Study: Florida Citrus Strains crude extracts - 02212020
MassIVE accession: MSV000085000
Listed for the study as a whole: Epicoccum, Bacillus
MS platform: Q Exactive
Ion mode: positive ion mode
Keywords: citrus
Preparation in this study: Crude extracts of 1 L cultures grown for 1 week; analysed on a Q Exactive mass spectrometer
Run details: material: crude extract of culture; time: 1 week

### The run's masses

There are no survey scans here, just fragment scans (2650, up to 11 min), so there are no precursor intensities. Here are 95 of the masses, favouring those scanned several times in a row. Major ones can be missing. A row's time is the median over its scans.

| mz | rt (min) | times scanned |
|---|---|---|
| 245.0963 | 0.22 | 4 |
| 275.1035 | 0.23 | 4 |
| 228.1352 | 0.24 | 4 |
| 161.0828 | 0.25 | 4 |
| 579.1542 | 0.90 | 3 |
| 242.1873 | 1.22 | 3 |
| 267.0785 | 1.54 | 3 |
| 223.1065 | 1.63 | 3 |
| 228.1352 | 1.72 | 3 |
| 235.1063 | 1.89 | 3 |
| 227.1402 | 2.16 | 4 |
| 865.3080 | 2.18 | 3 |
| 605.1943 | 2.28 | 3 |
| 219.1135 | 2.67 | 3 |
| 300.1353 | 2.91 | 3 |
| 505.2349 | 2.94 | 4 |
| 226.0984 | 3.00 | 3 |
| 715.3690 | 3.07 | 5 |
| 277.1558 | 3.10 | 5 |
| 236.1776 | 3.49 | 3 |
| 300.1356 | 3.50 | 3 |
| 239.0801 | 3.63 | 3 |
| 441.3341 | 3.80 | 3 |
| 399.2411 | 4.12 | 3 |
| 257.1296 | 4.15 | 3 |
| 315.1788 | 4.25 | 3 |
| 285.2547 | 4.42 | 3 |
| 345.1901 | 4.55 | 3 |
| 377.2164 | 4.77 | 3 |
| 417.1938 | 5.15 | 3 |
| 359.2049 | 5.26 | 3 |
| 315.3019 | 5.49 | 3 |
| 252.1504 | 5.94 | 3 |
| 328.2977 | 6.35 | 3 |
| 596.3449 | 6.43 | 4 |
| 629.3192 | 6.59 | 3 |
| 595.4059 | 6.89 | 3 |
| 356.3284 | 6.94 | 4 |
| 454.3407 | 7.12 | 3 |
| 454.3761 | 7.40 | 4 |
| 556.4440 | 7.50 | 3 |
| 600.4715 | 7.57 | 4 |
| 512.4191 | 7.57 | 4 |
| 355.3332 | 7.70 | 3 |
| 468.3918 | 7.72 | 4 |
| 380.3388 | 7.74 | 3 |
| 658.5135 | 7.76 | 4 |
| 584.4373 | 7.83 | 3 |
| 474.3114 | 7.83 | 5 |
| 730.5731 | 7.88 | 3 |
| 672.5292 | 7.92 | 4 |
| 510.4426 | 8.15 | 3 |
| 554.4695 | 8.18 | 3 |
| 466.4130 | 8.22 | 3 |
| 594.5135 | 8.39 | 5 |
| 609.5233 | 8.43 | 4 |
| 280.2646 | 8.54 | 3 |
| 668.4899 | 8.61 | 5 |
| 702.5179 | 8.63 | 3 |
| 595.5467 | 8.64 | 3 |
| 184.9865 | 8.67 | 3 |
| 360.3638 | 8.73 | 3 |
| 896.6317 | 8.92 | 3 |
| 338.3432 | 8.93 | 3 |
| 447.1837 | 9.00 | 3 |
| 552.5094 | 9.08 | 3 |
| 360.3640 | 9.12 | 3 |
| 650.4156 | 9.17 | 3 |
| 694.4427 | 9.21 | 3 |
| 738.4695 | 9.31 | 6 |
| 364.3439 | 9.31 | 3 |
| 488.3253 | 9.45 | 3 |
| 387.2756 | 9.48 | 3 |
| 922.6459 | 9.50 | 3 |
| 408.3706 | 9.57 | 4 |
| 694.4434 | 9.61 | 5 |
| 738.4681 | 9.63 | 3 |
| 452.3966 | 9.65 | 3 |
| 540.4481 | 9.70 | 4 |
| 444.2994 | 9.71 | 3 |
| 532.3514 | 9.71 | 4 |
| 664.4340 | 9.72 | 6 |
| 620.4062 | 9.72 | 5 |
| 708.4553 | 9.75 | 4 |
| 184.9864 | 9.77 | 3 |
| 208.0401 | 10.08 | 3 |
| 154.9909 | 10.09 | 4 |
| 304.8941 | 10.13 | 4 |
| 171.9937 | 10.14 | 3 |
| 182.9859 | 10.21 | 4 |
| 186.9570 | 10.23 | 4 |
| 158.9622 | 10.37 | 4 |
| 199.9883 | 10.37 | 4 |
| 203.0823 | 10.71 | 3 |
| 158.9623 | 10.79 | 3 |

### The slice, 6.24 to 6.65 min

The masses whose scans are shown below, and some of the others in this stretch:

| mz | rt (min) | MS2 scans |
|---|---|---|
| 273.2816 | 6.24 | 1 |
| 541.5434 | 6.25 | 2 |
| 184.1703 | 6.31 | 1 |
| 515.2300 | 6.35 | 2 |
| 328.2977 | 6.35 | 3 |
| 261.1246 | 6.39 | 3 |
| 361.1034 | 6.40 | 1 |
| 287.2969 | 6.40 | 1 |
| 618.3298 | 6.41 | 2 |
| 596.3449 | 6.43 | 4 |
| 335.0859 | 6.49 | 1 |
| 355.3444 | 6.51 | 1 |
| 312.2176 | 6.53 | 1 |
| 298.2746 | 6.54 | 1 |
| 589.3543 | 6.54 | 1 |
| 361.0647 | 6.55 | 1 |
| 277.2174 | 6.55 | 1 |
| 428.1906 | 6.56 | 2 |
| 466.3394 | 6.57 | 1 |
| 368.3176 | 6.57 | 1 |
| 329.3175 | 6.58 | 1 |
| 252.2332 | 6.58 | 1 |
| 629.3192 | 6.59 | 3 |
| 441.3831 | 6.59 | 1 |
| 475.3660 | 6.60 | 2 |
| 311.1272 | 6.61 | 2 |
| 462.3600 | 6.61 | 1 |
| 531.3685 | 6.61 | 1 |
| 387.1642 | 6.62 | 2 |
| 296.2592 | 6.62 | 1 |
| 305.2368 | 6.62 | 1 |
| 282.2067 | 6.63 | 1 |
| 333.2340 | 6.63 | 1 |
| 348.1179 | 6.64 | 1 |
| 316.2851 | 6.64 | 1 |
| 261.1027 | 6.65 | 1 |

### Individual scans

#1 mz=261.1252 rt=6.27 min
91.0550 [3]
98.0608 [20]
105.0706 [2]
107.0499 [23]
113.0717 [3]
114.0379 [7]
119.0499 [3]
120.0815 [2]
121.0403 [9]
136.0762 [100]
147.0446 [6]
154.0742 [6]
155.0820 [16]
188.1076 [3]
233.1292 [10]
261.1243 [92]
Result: Formula C14H16N2O3, ion [M+H]+. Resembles cyclo(tyrosyl-prolyl) (O=C1NC(Cc2ccc(O)cc2)C(=O)N2CCCC12) but not peak for peak; possibly an isomer. (Organic acids and derivatives / Carboxylic acids and derivatives).
Assigned peaks: 261.1243: C14H17N2O3+ (precursor) | 233.1292: C13H17N2O2+ | 188.1076: C12H14NO+ | 155.0820: C7H11N2O2+ | 147.0446: C9H7O2+ | 136.0762: C8H10NO+ | 119.0499: C8H7O+ | 113.0717: C5H9N2O+ | 107.0499: C7H7O+ | 98.0608: C5H8NO+

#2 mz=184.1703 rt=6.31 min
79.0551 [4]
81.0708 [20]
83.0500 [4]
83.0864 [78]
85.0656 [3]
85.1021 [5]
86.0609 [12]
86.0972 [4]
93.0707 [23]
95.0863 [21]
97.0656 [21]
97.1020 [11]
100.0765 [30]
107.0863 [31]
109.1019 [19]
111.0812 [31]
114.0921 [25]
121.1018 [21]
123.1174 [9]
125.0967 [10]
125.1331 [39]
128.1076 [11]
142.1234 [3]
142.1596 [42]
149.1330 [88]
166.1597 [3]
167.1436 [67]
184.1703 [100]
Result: Composition C11H22NO+; not identified further.
Structure candidates for C11H23NO2 [M+H-H2O]+, most likely first: 3-hydroxyundecanamide, CCCCCCCCC(O)CC(N)=O 0.05 | none of these 0.95
Assigned peaks: 184.1703: C11H22NO+ (precursor) | 167.1436: C11H19O+ | 149.1330: C11H17+ | 142.1596: C9H20N+ | 128.1076: C7H14NO+ | 125.1331: C9H17+ | 125.0967: C8H13O+ | 123.1174: C9H15+ | 121.1018: C9H13+ | 114.0921: C6H12NO+ | 111.0812: C7H11O+ | 109.1019: C8H13+ | 107.0863: C8H11+ | 100.0765: C5H10NO+ | 97.1020: C7H13+ | 97.0656: C6H9O+ | 95.0863: C7H11+ | 93.0707: C7H9+ | 86.0972: C5H12N+ | 86.0609: C4H8NO+ | 85.1021: C6H13+ | 83.0864: C6H11+ | 83.0500: C5H7O+ | 81.0708: C6H9+ | 79.0551: C6H7+

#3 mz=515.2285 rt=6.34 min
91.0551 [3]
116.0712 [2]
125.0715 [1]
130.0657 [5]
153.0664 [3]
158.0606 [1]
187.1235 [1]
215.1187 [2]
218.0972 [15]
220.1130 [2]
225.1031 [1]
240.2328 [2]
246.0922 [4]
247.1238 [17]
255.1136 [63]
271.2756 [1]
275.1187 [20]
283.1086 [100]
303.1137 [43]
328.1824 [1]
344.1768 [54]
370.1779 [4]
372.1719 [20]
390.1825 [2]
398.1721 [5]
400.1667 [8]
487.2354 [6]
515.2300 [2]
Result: Ion C29H31N4O5+, likely [M+H]+ of C29H30N4O5; structure open. Class: Carboxylic acids and derivatives.
Assigned peaks: 515.2300: C29H31N4O5+ (precursor) | 487.2354: C28H31N4O4+ | 400.1667: C24H22N3O3+ | 398.1721: C21H24N3O5+ | 372.1719: C23H22N3O2+ | 344.1768: C22H22N3O+ | 303.1137: C19H15N2O2+ | 283.1086: C16H15N2O3+ | 275.1187: C18H15N2O+ | 255.1136: C15H15N2O2+ | 247.1238: C17H15N2+ | 246.0922: C17H12NO+ | 218.0972: C16H12N+ | 130.0657: C9H8N+

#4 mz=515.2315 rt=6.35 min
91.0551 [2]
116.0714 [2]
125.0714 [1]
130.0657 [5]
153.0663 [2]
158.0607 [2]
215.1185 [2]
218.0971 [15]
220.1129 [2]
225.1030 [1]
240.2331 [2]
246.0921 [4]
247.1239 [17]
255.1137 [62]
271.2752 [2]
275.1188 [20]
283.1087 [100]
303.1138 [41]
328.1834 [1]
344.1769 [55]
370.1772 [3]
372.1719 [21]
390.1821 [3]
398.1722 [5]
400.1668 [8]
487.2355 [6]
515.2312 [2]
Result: Ion C29H31N4O5+, likely [M+H]+ of C29H30N4O5; structure open. Class: Carboxylic acids and derivatives.
Assigned peaks: 515.2312: C29H31N4O5+ (precursor) | 487.2355: C28H31N4O4+ | 400.1668: C24H22N3O3+ | 398.1722: C21H24N3O5+ | 372.1719: C23H22N3O2+ | 344.1769: C22H22N3O+ | 303.1138: C19H15N2O2+ | 283.1087: C16H15N2O3+ | 275.1188: C18H15N2O+ | 255.1137: C15H15N2O2+ | 247.1239: C17H15N2+ | 218.0971: C16H12N+ | 130.0657: C9H8N+

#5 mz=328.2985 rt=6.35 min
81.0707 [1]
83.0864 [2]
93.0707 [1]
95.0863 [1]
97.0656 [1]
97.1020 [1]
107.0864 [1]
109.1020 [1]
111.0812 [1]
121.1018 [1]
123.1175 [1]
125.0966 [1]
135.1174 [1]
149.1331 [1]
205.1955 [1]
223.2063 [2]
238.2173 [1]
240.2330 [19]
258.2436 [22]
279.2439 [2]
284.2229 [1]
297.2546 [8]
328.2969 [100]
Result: Low-mass fragments fit 109.1020 C8H13+, 97.1020 C7H13+, 83.0864 C6H11+, 81.0707 C6H9+.

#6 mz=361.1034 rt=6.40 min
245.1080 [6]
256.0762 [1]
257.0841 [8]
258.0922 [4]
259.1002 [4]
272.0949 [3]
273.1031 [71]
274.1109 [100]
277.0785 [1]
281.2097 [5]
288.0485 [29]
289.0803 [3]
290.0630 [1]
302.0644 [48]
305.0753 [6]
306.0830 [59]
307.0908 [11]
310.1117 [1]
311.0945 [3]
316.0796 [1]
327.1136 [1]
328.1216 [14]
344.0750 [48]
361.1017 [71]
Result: Formula candidates: C21H17N2O2S+, score 0.16.

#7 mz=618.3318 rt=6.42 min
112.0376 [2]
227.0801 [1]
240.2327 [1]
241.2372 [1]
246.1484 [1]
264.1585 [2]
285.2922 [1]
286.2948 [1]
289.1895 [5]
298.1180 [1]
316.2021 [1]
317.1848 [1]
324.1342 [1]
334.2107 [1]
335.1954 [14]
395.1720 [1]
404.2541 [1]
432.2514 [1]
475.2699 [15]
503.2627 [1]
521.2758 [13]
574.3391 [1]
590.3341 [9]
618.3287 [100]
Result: Best ion formula, uncertain: C32H45N5NaO6+.
Assigned peaks: 618.3287: C32H45N5NaO6+ (precursor) | 590.3341: C31H45N5NaO5+ | 574.3391: C31H45N5NaO4+ | 521.2758: C27H38N4NaO5+ | 475.2699: C26H36N4NaO3+ | 432.2514: C23H34N3O5+ | 324.1342: C16H19N3NaO3+ | 298.1180: C14H17N3NaO3+ | 285.2922: C17H37N2O+ | 264.1585: C13H23NNaO3+ | 240.2327: C15H30NO+ | 227.0801: C11H12N2NaO2+ | 112.0376: C3H7NNaO2+

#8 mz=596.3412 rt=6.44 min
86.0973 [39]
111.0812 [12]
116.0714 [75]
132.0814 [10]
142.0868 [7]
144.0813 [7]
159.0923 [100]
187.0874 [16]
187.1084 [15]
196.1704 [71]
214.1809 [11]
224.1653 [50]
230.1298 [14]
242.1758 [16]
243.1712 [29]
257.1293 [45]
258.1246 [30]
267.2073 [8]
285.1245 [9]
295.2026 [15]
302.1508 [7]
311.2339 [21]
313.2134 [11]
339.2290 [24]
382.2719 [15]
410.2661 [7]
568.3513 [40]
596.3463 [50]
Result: Low-mass fragments fit 159.0923 C10H11N2+, 144.0813 C10H10N+, 142.0868 C7H12NO2+, 132.0814 C9H10N+, 116.0714 C5H10NO2+, 111.0812 C7H11O+, 86.0973 C5H12N+. Possible markers: 159.0923 (tryptophan immonium), 86.0973 (leucine or isoleucine immonium).

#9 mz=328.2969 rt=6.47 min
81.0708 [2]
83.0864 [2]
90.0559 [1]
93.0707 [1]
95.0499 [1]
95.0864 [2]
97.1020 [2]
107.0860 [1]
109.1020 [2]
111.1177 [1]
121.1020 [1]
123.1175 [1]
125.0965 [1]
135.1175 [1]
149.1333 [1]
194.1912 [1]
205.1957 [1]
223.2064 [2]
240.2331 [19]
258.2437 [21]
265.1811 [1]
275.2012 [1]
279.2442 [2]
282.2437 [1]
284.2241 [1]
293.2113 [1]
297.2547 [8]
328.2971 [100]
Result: Neutral losses: CH5N to 297.2547. Low-mass fragments fit 135.1175 C10H15+, 123.1175 C9H15+, 109.1020 C8H13+, 97.1020 C7H13+, 95.0864 C7H11+, 83.0864 C6H11+, 81.0708 C6H9+. Formula candidates: C18H38N3O2+, score 0.46.

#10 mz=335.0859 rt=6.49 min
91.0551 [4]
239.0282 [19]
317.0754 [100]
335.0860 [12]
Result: Ion C19H15N2O2S+, likely [M+H]+ of C19H14N2O2S; structure open.
Assigned peaks: 335.0860: C19H15N2O2S+ (precursor) | 317.0754: C19H13N2OS+ | 239.0282: C13H7N2OS+

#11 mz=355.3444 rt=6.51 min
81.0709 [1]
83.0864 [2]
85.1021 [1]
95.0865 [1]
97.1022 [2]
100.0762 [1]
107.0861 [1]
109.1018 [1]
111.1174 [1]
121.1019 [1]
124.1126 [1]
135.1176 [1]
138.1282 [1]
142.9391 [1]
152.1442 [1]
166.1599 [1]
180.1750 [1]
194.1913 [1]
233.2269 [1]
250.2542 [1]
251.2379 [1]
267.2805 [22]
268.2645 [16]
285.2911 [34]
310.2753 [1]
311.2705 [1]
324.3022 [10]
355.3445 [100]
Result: Neutral losses: CH5N to 324.3022. Low-mass fragments fit 97.1022 C7H13+, 83.0864 C6H11+. Formula candidates: C20H43N4O+, score 0.19.

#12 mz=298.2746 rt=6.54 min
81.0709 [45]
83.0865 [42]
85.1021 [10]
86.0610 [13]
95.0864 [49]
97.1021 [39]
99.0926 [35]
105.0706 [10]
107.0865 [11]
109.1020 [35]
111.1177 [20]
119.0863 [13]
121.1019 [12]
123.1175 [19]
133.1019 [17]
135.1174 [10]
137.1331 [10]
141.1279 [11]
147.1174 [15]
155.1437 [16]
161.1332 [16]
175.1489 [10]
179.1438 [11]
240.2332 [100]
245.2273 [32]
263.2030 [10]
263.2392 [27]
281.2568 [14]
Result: Composition C18H36NO2+; not identified further. Class: Fatty Acyls.
Structure candidates for C18H35NO2 [M+H]+, most likely first: CCCCCCCCCC(=O)CCCCCCCC(N)=O (in silico) 0.17 | 8-(3-octyloxiran-2-yl)octanamide, CCCCCCCCC1OC1CCCCCCCC(N)=O 0.04 | none of these 0.79
Assigned peaks: 263.2392: C18H31O+ | 245.2273: C18H29+ | 240.2332: C15H30NO+ | 161.1332: C12H17+ | 155.1437: C10H19O+ | 147.1174: C11H15+ | 141.1279: C9H17O+ | 137.1331: C10H17+ | 135.1174: C10H15+ | 133.1019: C10H13+ | 123.1175: C9H15+ | 121.1019: C9H13+ | 119.0863: C9H11+ | 111.1177: C8H15+ | 109.1020: C8H13+ | 107.0865: C8H11+ | 105.0706: C8H9+ | 97.1021: C7H13+ | 95.0864: C7H11+ | 86.0610: C4H8NO+ | 85.1021: C6H13+ | 83.0865: C6H11+ | 81.0709: C6H9+

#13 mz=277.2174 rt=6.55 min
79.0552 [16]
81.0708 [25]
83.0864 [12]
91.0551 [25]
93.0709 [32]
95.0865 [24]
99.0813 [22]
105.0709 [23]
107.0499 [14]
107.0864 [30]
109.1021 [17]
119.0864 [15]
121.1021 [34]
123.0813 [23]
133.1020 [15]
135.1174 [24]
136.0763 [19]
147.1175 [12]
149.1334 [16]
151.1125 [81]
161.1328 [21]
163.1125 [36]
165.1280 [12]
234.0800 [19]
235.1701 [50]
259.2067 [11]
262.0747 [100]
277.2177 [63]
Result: Neutral losses: H2O to 259.2067, C3H6 to 235.1701. Low-mass fragments fit 165.1280 C11H17O+, 163.1125 C11H15O+, 161.1328 C12H17+, 151.1125 C10H15O+, 149.1334 C11H17+, 147.1175 C11H15+, 135.1174 C10H15+, 133.1020 C10H13+, 123.0813 C8H11O+, 121.1021 C9H13+, 119.0864 C9H11+, 109.1021 C8H13+, 107.0864 C8H11+, 107.0499 C7H7O+, 105.0709 C8H9+, 99.0813 C6H11O+, 95.0865 C7H11+, 93.0709 C7H9+, 91.0551 C7H7+, 83.0864 C6H11+, 81.0708 C6H9+, 79.0552 C6H7+. Possible markers: 91.0551 (benzyl or tropylium).

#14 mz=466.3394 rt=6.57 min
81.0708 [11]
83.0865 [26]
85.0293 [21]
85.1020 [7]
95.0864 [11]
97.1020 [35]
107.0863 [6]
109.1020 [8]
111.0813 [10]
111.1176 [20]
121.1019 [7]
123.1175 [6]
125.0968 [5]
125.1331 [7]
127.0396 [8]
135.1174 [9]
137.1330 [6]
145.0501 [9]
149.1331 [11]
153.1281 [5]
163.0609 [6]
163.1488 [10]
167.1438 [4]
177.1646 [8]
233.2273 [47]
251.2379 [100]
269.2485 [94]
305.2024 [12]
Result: Ion C23H48NO8+, likely [M+NH4]+ of C23H44O8; structure open.
Assigned peaks: 269.2485: C17H33O2+ | 251.2379: C17H31O+ | 233.2273: C17H29+ | 177.1646: C13H21+ | 167.1438: C11H19O+ | 163.1488: C12H19+ | 163.0609: C6H11O5+ | 153.1281: C10H17O+ | 149.1331: C11H17+ | 145.0501: C6H9O4+ | 137.1330: C10H17+ | 135.1174: C10H15+ | 127.0396: C6H7O3+ | 125.1331: C9H17+ | 125.0968: C8H13O+ | 123.1175: C9H15+ | 121.1019: C9H13+ | 111.1176: C8H15+ | 111.0813: C7H11O+ | 109.1020: C8H13+ | 107.0863: C8H11+ | 97.1020: C7H13+ | 95.0864: C7H11+ | 85.1020: C6H13+ | 85.0293: C4H5O2+ | 83.0865: C6H11+ | 81.0708: C6H9+

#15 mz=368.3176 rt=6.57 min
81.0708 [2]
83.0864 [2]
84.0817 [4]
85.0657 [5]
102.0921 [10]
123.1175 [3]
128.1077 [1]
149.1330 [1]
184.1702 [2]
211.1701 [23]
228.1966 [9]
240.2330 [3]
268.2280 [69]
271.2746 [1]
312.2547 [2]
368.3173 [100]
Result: Ion C22H42NO3+, likely [M+H]+ of C22H41NO3; structure open.
Structure candidates for C22H41NO3 [M+H]+, most likely first: C=CCCCCCCCCC(=O)OCCN1C(C)(C)CC(O)CC1(C)C (in silico) 0.20 | none of these 0.80
Assigned peaks: 368.3173: C22H42NO3+ (precursor) | 268.2280: C16H30NO2+ | 240.2330: C15H30NO+ | 228.1966: C13H26NO2+ | 211.1701: C13H23O2+ | 123.1175: C9H15+ | 102.0921: C5H12NO+ | 85.0657: C5H9O+ | 84.0817: C5H10N+

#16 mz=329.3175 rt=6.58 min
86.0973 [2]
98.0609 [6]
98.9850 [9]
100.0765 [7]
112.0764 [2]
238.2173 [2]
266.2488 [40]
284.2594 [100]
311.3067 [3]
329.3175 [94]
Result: Ion C19H41N2O2+, likely [M+H]+ of C19H40N2O2; structure open. Class: Fatty Acyls.
Assigned peaks: 329.3175: C19H41N2O2+ (precursor) | 284.2594: C17H34NO2+ | 266.2488: C17H32NO+ | 100.0765: C5H10NO+ | 98.0609: C5H8NO+

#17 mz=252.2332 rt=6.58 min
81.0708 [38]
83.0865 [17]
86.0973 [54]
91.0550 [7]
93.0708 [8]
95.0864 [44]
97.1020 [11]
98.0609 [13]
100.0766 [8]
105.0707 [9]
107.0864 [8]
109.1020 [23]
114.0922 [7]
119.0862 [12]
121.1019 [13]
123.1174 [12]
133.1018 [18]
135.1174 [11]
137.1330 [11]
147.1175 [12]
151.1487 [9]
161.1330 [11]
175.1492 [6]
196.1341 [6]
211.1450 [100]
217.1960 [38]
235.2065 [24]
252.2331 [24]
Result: Composition C16H30NO+; not identified further.
Assigned peaks: 252.2331: C16H30NO+ (precursor) | 235.2065: C16H27O+ | 217.1960: C16H25+ | 175.1492: C13H19+ | 151.1487: C11H19+ | 137.1330: C10H17+ | 135.1174: C10H15+ | 133.1018: C10H13+ | 123.1174: C9H15+ | 121.1019: C9H13+ | 119.0862: C9H11+ | 114.0922: C6H12NO+ | 109.1020: C8H13+ | 107.0864: C8H11+ | 105.0707: C8H9+ | 100.0766: C5H10NO+ | 98.0609: C5H8NO+ | 97.1020: C7H13+ | 95.0864: C7H11+ | 93.0708: C7H9+ | 91.0550: C7H7+ | 86.0973: C5H12N+ | 83.0865: C6H11+ | 81.0708: C6H9+

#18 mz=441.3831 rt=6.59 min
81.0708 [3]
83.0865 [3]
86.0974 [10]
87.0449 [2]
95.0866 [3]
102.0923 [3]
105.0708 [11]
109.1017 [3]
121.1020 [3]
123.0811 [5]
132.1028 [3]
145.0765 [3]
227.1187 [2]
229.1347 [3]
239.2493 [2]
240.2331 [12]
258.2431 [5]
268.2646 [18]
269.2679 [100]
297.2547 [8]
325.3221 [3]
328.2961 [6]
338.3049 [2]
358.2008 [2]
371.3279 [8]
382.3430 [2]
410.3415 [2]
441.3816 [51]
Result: Low-mass fragments fit 123.0811 C8H11O+, 105.0708 C8H9+, 86.0974 C5H12N+.

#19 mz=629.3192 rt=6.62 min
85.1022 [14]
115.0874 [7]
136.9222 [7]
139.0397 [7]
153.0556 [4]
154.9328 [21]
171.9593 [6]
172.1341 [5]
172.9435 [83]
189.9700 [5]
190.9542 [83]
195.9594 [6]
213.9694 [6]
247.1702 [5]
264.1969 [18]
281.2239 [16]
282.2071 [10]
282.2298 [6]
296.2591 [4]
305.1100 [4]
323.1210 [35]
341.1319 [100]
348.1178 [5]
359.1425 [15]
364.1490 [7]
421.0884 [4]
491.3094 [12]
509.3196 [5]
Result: Low-mass fragments fit 172.1341 C9H18NO2+, 139.0397 C7H7O3+, 115.0874 C5H11N2O+, 85.1022 C6H13+.

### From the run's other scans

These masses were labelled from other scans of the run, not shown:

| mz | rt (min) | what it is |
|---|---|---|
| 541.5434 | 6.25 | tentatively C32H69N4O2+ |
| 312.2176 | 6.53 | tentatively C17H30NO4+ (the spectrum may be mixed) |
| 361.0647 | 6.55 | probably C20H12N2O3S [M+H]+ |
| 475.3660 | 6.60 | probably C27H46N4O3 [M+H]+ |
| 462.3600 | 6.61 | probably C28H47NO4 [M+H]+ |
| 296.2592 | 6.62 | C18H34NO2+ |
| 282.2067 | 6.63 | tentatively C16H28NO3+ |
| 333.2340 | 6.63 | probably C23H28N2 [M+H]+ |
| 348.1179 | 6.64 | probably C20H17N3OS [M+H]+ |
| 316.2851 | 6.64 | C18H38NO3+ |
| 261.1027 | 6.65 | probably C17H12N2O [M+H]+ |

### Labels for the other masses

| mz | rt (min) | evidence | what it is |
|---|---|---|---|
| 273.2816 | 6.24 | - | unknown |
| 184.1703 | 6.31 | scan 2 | C11H22NO+ |
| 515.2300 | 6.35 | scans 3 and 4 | probably C29H30N4O5 [M+H]+ |
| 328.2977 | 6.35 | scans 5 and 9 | unknown |
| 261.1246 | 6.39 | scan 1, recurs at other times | tentatively cyclo(tyrosyl-prolyl) or an isomer, C14H16N2O3 [M+H]+ (perhaps background, or a peak's tail) |
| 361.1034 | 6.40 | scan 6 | unknown |
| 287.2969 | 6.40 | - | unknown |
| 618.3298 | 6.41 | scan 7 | tentatively C32H45N5NaO6+ |
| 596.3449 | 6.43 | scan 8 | unknown |
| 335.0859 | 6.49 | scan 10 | probably C19H14N2O2S [M+H]+ |
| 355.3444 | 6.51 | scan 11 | unknown |
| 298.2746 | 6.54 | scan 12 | C18H36NO2+ |
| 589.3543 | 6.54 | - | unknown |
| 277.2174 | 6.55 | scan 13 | unknown |
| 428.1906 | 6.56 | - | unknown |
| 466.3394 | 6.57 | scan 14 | probably C23H44O8 [M+NH4]+ |
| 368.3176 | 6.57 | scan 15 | probably C22H41NO3 [M+H]+ |
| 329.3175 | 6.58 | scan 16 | probably C19H40N2O2 [M+H]+ |
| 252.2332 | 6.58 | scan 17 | C16H30NO+ |
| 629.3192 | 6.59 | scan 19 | unknown |
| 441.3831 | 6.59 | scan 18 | unknown |
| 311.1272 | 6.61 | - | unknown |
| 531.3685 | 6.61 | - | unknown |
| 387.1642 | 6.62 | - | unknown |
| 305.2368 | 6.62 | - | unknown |